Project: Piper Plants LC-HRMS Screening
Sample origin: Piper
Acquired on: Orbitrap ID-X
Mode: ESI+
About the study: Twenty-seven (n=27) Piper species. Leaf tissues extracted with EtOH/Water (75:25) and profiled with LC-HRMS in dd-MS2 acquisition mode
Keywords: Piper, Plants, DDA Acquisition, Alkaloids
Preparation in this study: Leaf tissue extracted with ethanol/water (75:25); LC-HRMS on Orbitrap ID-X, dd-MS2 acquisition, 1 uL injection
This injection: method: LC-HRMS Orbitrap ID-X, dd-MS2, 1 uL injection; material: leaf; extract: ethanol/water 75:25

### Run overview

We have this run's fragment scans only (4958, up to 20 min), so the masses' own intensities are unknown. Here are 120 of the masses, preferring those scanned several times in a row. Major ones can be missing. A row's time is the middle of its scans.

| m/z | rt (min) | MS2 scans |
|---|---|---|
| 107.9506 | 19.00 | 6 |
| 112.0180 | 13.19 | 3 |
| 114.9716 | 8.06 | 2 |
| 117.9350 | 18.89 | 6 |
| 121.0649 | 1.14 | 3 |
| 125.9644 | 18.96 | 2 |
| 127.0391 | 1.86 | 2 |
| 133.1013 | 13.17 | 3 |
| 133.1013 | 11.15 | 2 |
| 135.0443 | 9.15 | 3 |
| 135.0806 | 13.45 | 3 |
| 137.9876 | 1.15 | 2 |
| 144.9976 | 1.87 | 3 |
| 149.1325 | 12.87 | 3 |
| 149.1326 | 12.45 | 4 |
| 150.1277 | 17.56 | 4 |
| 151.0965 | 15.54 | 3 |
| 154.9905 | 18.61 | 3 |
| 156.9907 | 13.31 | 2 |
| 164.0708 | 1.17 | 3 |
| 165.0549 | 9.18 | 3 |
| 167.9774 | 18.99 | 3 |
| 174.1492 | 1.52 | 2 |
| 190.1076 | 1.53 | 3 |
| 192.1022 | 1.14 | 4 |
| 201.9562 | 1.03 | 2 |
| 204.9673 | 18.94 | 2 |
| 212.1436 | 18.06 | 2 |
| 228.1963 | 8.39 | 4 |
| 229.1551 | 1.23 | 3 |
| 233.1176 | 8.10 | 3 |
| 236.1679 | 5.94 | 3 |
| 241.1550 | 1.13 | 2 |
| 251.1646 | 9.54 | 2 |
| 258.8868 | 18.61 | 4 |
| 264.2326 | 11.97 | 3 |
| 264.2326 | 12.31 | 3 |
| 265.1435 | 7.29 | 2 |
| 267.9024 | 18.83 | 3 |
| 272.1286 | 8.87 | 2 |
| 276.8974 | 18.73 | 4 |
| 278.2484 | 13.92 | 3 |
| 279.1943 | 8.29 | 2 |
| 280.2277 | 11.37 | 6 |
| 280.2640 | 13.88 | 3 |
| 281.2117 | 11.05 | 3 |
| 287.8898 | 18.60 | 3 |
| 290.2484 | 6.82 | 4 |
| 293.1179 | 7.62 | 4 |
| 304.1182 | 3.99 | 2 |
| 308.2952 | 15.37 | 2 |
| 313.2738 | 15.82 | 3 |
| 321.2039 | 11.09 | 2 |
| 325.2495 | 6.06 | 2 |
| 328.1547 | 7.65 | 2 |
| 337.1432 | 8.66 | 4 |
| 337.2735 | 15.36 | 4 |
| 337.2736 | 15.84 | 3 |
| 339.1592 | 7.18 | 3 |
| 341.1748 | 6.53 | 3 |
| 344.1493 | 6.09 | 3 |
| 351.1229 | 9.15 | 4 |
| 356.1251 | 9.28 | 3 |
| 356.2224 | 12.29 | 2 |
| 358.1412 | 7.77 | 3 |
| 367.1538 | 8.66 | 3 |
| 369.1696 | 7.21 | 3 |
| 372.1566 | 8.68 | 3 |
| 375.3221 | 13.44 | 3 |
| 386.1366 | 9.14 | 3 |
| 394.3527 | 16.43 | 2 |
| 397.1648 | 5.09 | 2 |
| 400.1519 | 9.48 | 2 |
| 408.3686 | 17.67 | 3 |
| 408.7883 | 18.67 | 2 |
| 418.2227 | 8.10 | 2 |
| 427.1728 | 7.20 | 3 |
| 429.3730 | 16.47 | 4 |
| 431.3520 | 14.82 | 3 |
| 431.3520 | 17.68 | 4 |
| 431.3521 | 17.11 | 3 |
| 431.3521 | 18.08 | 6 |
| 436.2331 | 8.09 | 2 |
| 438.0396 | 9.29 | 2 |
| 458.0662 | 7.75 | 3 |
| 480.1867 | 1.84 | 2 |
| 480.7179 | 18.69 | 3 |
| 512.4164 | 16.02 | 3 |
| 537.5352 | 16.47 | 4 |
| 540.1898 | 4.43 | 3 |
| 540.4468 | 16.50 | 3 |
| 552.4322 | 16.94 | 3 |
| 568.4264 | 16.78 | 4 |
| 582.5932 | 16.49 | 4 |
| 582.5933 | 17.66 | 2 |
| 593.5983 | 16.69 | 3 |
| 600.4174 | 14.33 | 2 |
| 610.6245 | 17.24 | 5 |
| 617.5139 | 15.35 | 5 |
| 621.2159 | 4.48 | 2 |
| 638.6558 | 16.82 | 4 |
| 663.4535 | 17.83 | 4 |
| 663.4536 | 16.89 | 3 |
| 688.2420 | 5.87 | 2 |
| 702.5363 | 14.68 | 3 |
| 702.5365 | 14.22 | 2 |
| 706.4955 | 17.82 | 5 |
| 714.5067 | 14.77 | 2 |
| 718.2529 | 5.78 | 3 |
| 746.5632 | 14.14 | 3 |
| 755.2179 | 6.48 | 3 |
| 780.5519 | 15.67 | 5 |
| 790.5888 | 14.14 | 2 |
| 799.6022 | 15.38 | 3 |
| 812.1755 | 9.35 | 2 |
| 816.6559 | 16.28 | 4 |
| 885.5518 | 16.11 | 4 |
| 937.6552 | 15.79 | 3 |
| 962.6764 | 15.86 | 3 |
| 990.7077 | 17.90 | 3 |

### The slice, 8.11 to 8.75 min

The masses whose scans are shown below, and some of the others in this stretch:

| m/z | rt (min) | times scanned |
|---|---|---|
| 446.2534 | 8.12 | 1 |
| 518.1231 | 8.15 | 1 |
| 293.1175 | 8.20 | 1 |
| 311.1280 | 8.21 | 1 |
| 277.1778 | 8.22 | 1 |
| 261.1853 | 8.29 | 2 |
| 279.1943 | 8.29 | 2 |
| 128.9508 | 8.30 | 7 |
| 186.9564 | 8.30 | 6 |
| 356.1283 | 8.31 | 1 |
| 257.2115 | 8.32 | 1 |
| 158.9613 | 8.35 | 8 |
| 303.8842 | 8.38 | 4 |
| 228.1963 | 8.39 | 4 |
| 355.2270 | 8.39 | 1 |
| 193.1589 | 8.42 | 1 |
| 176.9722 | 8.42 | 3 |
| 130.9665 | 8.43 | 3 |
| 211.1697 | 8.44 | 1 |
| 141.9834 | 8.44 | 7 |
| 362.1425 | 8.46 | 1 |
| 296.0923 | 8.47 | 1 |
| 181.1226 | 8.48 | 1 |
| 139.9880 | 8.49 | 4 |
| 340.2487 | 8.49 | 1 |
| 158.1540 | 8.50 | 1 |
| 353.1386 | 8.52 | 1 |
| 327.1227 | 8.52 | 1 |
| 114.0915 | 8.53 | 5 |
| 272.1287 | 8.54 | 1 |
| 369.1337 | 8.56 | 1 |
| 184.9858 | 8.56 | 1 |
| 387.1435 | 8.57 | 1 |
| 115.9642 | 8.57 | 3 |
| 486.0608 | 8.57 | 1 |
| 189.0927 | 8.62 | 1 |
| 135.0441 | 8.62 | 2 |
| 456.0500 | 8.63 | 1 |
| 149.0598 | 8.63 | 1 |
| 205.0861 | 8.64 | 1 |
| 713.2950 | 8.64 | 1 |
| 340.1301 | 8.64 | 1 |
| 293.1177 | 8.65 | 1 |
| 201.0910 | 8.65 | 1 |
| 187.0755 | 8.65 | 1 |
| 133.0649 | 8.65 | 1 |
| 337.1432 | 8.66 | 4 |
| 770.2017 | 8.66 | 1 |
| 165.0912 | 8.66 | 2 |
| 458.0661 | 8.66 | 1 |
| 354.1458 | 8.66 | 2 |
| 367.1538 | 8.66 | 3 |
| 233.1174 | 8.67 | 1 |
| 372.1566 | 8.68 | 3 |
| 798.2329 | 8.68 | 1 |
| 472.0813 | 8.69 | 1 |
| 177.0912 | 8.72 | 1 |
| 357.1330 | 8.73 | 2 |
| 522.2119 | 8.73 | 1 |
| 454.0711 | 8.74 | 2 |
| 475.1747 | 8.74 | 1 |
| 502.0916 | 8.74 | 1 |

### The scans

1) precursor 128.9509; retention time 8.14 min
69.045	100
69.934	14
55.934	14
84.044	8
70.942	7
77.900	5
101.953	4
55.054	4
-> Ion formula probably C2H3Cl2O2+. The call may need more than this one scan. Some main peaks are unassigned, so the spectrum may be mixed.

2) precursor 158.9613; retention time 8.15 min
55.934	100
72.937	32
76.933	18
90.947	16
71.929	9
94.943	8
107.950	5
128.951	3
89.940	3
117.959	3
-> Reads as salt cluster ion. Confidence 0.80.

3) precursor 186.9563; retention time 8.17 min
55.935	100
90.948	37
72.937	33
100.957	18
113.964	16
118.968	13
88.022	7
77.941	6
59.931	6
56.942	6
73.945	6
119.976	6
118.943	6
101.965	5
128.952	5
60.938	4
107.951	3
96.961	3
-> Reads as inorganic or metal-containing ion. Confidence 0.80.

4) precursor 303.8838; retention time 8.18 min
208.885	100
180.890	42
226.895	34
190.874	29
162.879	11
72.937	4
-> Reads as inorganic or metal-containing ion. Confidence 0.80.

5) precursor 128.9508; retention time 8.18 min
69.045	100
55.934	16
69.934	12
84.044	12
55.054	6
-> Ion formula probably C2H3Cl2O2+. The call may need more than this one scan. Some main peaks are unassigned, so the spectrum may be mixed.

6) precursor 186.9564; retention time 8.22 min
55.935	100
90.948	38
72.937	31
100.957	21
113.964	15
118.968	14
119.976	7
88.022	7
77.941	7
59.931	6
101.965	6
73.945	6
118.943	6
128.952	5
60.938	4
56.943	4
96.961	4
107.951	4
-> Reads as inorganic or metal-containing ion. Confidence 0.80.

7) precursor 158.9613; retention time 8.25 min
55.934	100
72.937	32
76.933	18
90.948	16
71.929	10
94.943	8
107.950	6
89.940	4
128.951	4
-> Reads as salt cluster ion. Confidence 0.80.

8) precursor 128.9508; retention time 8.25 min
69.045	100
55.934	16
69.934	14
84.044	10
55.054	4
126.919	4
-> Ion formula probably C2H3Cl2O2+. The call may need more than this one scan. Some main peaks are unassigned, so the spectrum may be mixed.

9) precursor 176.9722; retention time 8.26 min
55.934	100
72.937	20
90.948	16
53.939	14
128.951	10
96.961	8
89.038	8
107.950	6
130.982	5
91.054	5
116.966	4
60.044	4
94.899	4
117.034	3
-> Reads as inorganic or metal-containing ion. Confidence 0.80.

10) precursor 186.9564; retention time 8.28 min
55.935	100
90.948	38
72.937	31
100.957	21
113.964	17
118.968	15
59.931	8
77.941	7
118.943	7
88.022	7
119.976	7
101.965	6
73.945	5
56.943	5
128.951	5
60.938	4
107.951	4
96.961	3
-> Reads as inorganic or metal-containing ion. Confidence 0.80.

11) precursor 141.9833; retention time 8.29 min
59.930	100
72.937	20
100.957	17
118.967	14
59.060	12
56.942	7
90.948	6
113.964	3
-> Reads as inorganic or metal-containing ion. Confidence 0.80.

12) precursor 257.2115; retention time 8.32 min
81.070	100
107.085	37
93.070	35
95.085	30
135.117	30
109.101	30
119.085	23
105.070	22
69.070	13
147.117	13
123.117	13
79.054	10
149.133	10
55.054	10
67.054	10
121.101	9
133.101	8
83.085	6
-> Composition C15H29O3+; not identified further. Confidence 0.99.
Annotated peaks:
  55.054 = C4H7+
  67.054 = C5H7+ (loss of C10H22O3)
  69.070 = C5H9+ (loss of C10H20O3)
  79.054 = C6H7+
  81.070 = C6H9+ (loss of C9H20O3)
  83.085 = C6H11+ (loss of C9H18O3)
  93.070 = C7H9+
  95.085 = C7H11+ (loss of C8H18O3)
  105.070 = C8H9+
  107.085 = C8H11+
  109.101 = C8H13+ (loss of C7H16O3)
  119.085 = C9H11+
  121.101 = C9H13+
  123.117 = C9H15+ (loss of C6H14O3)
  133.101 = C10H13+
  135.117 = C10H15+

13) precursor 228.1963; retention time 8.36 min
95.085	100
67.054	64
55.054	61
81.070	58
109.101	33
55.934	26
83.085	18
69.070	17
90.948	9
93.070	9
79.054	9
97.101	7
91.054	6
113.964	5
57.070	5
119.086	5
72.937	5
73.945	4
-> Composition C13H26NO2+; not identified further. Confidence 1.00.
Annotated peaks:
  55.054 = C4H7+ (loss of C9H19NO2)
  57.070 = C4H9+ (loss of C9H17NO2)
  67.054 = C5H7+ (loss of C8H19NO2)
  69.070 = C5H9+ (loss of C8H17NO2)
  79.054 = C6H7+
  81.070 = C6H9+ (loss of C7H17NO2)
  83.085 = C6H11+ (loss of C7H15NO2)
  91.054 = C7H7+
  93.070 = C7H9+
  95.085 = C7H11+ (loss of C6H15NO2)
  97.101 = C7H13+ (loss of C6H13NO2)
  109.101 = C8H13+ (loss of C5H13NO2)
  119.086 = C9H11+

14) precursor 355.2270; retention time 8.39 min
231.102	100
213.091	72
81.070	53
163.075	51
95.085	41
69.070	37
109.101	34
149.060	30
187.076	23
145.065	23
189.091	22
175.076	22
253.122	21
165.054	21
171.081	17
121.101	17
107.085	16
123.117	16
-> Composition C23H31O3+; not identified further. Confidence 0.98.
Annotated peaks:
  69.070 = C5H9+
  81.070 = C6H9+
  95.085 = C7H11+
  107.085 = C8H11+
  109.101 = C8H13+
  121.101 = C9H13+
  123.117 = C9H15+
  145.065 = C10H9O+
  149.060 = C9H9O2+
  163.075 = C10H11O2+ (loss of C13H20O)
  165.054 = C9H9O3+ (loss of C14H22)
  171.081 = C12H11O+ (loss of C11H20O2)
  175.076 = C11H11O2+ (loss of C12H20O)
  187.076 = C12H11O2+ (loss of C11H20O)
  189.091 = C12H13O2+ (loss of C11H18O)
  213.091 = C14H13O2+ (loss of C9H18O)
  231.102 = C14H15O3+ (loss of C9H16)
  253.122 = C17H17O2+ (loss of C6H14O)

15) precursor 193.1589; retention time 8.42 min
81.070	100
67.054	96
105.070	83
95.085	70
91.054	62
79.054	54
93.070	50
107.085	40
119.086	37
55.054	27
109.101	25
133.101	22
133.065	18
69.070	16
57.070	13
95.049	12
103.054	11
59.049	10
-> Composition C13H21O+; not identified further. Confidence 1.00.
Annotated peaks:
  55.054 = C4H7+ (loss of C9H14O)
  57.070 = C4H9+ (loss of C9H12O)
  59.049 = C3H7O+ (loss of C10H14)
  67.054 = C5H7+ (loss of C8H14O)
  69.070 = C5H9+ (loss of C8H12O)
  79.054 = C6H7+ (loss of C7H14O)
  81.070 = C6H9+ (loss of C7H12O)
  91.054 = C7H7+ (loss of C6H14O)
  93.070 = C7H9+ (loss of C6H12O)
  95.049 = C6H7O+ (loss of C7H14)
  95.085 = C7H11+ (loss of C6H10O)
  103.054 = C8H7+
  105.070 = C8H9+ (loss of C5H12O)
  107.085 = C8H11+ (loss of C5H10O)
  109.101 = C8H13+ (loss of C5H8O)
  119.086 = C9H11+ (loss of C4H10O)
  133.101 = C10H13+ (loss of C3H8O)

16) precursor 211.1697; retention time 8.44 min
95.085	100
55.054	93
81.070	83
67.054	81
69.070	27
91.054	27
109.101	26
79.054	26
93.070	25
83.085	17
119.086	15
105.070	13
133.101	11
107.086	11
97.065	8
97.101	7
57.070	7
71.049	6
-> Composition C13H23O2+; not identified further. Confidence 1.00.
Annotated peaks:
  55.054 = C4H7+ (loss of C9H16O2)
  57.070 = C4H9+ (loss of C9H14O2)
  67.054 = C5H7+ (loss of C8H16O2)
  69.070 = C5H9+ (loss of C8H14O2)
  71.049 = C4H7O+ (loss of C9H16O)
  79.054 = C6H7+ (loss of C7H16O2)
  81.070 = C6H9+ (loss of C7H14O2)
  83.085 = C6H11+ (loss of C7H12O2)
  91.054 = C7H7+
  93.070 = C7H9+ (loss of C6H14O2)
  95.085 = C7H11+ (loss of C6H12O2)
  97.065 = C6H9O+ (loss of C7H14O)
  97.101 = C7H13+ (loss of C6H10O2)
  105.070 = C8H9+
  107.086 = C8H11+ (loss of C5H12O2)
  109.101 = C8H13+ (loss of C5H10O2)
  133.101 = C10H13+

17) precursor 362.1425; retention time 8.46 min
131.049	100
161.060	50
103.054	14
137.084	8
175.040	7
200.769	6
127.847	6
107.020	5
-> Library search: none. Ranked ion formulas (unconfirmed): C13H25NNaO9+, score 0.41. Fragments with one fitting formula: 103.054 C8H7+.

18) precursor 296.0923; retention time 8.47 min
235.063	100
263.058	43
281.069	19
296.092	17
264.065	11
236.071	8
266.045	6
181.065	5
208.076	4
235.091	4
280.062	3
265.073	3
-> Tentatively Piperolactam D, COc1c(OC)c(O)c2c3c(cc4ccccc42)NC(=O)c13 or a related isomer (C17H13NO4, [M+H]+). Confidence 0.61.
Annotated peaks:
  181.065 = C13H9O+ (loss of C4H5NO3)
  208.076 = C14H10NO+ (loss of C3H4O3)
  235.063 = C15H9NO2+•
  236.071 = C15H10NO2+ (loss of C2H4O2)
  263.058 = C16H9NO3+•
  264.065 = C16H10NO3+ (loss of CH4O)
  266.045 = C15H8NO4+ (loss of C2H6)
  296.092 = precursor

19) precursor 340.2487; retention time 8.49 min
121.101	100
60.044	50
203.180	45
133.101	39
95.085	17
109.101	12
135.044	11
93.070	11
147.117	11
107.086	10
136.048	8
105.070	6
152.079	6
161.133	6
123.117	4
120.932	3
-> Composition C19H34NO4+; not identified further. Confidence 1.00.
Annotated peaks:
  60.044 = C2H6NO+
  93.070 = C7H9+
  95.085 = C7H11+
  105.070 = C8H9+
  107.086 = C8H11+
  109.101 = C8H13+
  121.101 = C9H13+
  133.101 = C10H13+
  135.044 = C8H7O2+
  147.117 = C11H15+ (loss of C8H19NO4)
  161.133 = C12H17+ (loss of C7H17NO4)
  203.180 = C15H23+ (loss of C4H11NO4)

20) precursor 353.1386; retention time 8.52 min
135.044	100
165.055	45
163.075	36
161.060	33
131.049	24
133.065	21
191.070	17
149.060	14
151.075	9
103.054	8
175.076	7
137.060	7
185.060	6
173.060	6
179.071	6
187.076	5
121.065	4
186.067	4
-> Level 3: related to the [M+H-H2O]+ ion of Knemolic acid B, O=C(O)c1c(O)cccc1CCCCCCc1ccc2c(c1)OCO2, with +CO (+27.9949 Da). That gives C21H21O5+. Treat the relationship as a lead only.
Annotated peaks:
  103.054 = C8H7+
  121.065 = C8H9O+
  131.049 = C9H7O+
  133.065 = C9H9O+
  135.044 = C8H7O2+
  137.060 = C8H9O2+
  149.060 = C9H9O2+
  161.060 = C10H9O2+ (loss of C11H12O3)
  163.075 = C10H11O2+ (loss of C11H10O3)
  165.055 = C9H9O3+ (loss of C12H12O2)
  173.060 = C11H9O2+ (loss of C10H12O3)
  175.076 = C11H11O2+ (loss of C10H10O3)
  185.060 = C12H9O2+ (loss of C9H12O3)
  187.076 = C12H11O2+ (loss of C9H10O3)
  191.070 = C11H11O3+ (loss of C10H10O2)

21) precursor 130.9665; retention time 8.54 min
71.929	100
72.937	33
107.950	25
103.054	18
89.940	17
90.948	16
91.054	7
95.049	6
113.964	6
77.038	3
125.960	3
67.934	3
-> Reads as inorganic or metal-containing ion. Confidence 0.80.

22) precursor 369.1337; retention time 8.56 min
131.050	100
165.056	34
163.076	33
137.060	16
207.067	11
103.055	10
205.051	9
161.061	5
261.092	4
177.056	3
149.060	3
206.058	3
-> Composition C21H21O6+; not identified further. This ion alone may not settle the call. Confidence 0.93.
Annotated peaks:
  103.055 = C8H7+
  131.050 = C9H7O+
  137.060 = C8H9O2+

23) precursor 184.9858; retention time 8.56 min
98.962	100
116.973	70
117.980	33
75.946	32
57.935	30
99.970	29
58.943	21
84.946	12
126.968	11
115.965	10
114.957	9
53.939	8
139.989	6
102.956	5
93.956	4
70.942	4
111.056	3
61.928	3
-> Reads as inorganic or metal-containing ion. Confidence 0.80.

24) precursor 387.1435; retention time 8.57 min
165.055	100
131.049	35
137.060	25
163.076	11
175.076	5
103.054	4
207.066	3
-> Ion C21H23O7+, likely [M+H]+ of C21H22O7; structure open. Confidence 0.97.
Possible structures for C21H22O7 [M+H]+ (probability):
  COc1cc(CC2COC(=O)C2Cc2cc(OC)c3c(c2)OCO3)ccc1O (in silico), p=0.20
  none of these, p=0.80
Annotated peaks:
  103.054 = C8H7+
  131.049 = C9H7O+
  137.060 = C8H9O2+
  163.076 = C10H11O2+
  165.055 = C9H9O3+
  175.076 = C11H11O2+

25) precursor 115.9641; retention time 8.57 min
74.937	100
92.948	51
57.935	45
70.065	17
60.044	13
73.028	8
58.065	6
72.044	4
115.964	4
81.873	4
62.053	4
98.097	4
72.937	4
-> Likely nickel adduct ion: NiC2H4NO+. Confidence 0.86.

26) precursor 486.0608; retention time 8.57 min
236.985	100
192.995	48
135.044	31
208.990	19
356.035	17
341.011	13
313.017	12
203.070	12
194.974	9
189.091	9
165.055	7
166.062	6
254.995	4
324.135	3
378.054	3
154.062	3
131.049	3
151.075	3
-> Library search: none. Ranked ion formulas (unconfirmed): C21H16N3O9S+, score 0.49.

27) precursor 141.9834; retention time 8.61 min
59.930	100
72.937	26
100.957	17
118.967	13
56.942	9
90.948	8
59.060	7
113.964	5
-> Reads as inorganic or metal-containing ion. Confidence 0.80.

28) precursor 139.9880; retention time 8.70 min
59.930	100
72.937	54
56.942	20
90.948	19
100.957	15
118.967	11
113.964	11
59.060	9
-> Reads as inorganic or metal-containing ion. Confidence 0.80.

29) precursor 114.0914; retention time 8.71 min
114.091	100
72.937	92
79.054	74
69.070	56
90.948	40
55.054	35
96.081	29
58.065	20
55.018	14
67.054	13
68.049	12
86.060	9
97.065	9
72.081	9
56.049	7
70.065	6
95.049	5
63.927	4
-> Ion C6H12NO+, likely [M+H]+ of C6H11NO; structure open. Confidence 0.79.
Possible structures (probability):
  Caprolactam, OC1=NCCCCC1 as [M+H]+, p=0.12
  Aminocaproic acid, NCCCCCC(=O)O as [M+H-H2O]+, p=0.04
  Leucine, CC(C)CC(N)C(=O)O as [M+H-H2O]+, p=0.04
  3-iminohexan-2-one, CCCC(=N)C(C)=O as [M+H]+, p=0.03
  none of these, p=0.77
Annotated peaks:
  55.018 = C3H3O+ (loss of C3H9N)
  55.054 = C4H7+ (loss of C2H5NO)
  56.049 = C3H6N+ (loss of C3H6O)
  58.065 = C3H8N+ (loss of C3H4O)
  67.054 = C5H7+ (loss of CH5NO)
  68.049 = C4H6N+ (loss of C2H6O)
  69.070 = C5H9+ (loss of CH3NO)
  70.065 = C4H8N+ (loss of C2H4O)
  72.081 = C4H10N+ (loss of C2H2O)
  79.054 = C6H7+ (loss of H2O + NH3)
  86.060 = C4H8NO+ (loss of C2H4)
  96.081 = C6H10N+ (loss of H2O)
  97.065 = C6H9O+ (loss of NH3)
  114.091 = precursor

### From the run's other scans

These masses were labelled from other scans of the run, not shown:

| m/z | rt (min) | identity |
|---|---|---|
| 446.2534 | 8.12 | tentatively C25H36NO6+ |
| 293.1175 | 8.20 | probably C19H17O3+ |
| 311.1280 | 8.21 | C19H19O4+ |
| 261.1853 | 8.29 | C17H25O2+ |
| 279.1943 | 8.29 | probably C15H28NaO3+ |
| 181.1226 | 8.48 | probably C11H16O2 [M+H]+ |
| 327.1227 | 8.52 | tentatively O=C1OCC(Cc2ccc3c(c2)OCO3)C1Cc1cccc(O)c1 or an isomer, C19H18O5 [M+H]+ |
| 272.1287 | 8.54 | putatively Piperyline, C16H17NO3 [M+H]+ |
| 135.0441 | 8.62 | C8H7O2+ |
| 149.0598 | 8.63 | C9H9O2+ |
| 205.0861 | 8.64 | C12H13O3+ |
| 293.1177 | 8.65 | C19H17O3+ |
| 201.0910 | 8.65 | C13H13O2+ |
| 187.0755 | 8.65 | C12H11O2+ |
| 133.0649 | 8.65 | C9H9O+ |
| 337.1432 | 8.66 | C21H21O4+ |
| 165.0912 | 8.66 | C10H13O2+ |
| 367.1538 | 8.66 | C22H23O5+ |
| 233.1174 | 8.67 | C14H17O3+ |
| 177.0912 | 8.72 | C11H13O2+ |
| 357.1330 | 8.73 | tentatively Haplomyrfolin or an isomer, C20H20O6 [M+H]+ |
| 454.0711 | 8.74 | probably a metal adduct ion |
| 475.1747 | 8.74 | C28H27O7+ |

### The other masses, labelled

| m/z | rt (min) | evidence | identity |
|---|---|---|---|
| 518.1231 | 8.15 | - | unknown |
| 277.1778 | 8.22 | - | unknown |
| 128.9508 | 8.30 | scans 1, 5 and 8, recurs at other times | tentatively C2H3Cl2O2+ (the spectrum may be mixed) (perhaps background, or a peak's tail) |
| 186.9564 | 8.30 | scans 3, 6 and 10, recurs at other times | probably an inorganic or metal-containing ion (perhaps background, or a peak's tail) |
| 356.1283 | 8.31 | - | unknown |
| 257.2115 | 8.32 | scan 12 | C15H29O3+ |
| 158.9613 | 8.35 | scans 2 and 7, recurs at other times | probably a salt cluster ion (perhaps background, or a peak's tail) |
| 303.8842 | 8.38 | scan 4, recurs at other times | probably an inorganic or metal-containing ion (perhaps background, or a peak's tail) |
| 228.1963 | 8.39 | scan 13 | C13H26NO2+ |
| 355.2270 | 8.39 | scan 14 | C23H31O3+ |
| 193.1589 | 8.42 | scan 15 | C13H21O+ |
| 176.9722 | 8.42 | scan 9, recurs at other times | probably an inorganic or metal-containing ion (perhaps background, or a peak's tail) |
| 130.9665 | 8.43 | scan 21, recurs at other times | probably an inorganic or metal-containing ion (perhaps background, or a peak's tail) |
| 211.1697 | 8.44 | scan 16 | C13H23O2+ |
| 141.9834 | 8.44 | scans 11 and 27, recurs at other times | probably an inorganic or metal-containing ion (perhaps background, or a peak's tail) |
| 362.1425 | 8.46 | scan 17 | unknown |
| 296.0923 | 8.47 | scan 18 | tentatively Piperolactam D or an isomer, C17H13NO4 [M+H]+ |
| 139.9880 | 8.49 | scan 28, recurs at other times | probably an inorganic or metal-containing ion (perhaps background, or a peak's tail) |
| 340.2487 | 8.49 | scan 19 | C19H34NO4+ |
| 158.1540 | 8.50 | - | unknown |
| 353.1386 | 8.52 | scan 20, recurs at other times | C21H21O5+ (perhaps background, or a peak's tail) |
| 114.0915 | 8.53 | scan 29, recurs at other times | probably C6H11NO [M+H]+ (perhaps background, or a peak's tail) |
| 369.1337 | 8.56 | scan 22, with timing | probably [M+H-H2O]+ of the molecule that gives 387.1435 (C21H22O7) |
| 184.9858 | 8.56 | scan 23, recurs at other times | probably an inorganic or metal-containing ion (perhaps background, or a peak's tail) |
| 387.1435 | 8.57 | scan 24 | probably C21H22O7 [M+H]+ |
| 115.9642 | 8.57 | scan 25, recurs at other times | probably a nickel adduct ion (perhaps background, or a peak's tail) |
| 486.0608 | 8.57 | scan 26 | unknown |
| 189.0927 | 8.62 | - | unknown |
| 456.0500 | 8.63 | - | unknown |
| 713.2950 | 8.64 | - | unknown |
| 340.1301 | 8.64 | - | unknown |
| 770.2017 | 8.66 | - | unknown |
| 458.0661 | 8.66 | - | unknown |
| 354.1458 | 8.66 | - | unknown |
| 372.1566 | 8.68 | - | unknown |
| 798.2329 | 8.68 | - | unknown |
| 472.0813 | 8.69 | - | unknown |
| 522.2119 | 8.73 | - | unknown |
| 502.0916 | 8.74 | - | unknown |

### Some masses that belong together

- At 8.57 min, 2 masses probably come from one molecule, C21H22O7: 387.1435 [M+H]+ and 369.1337 [M+H-H2O]+.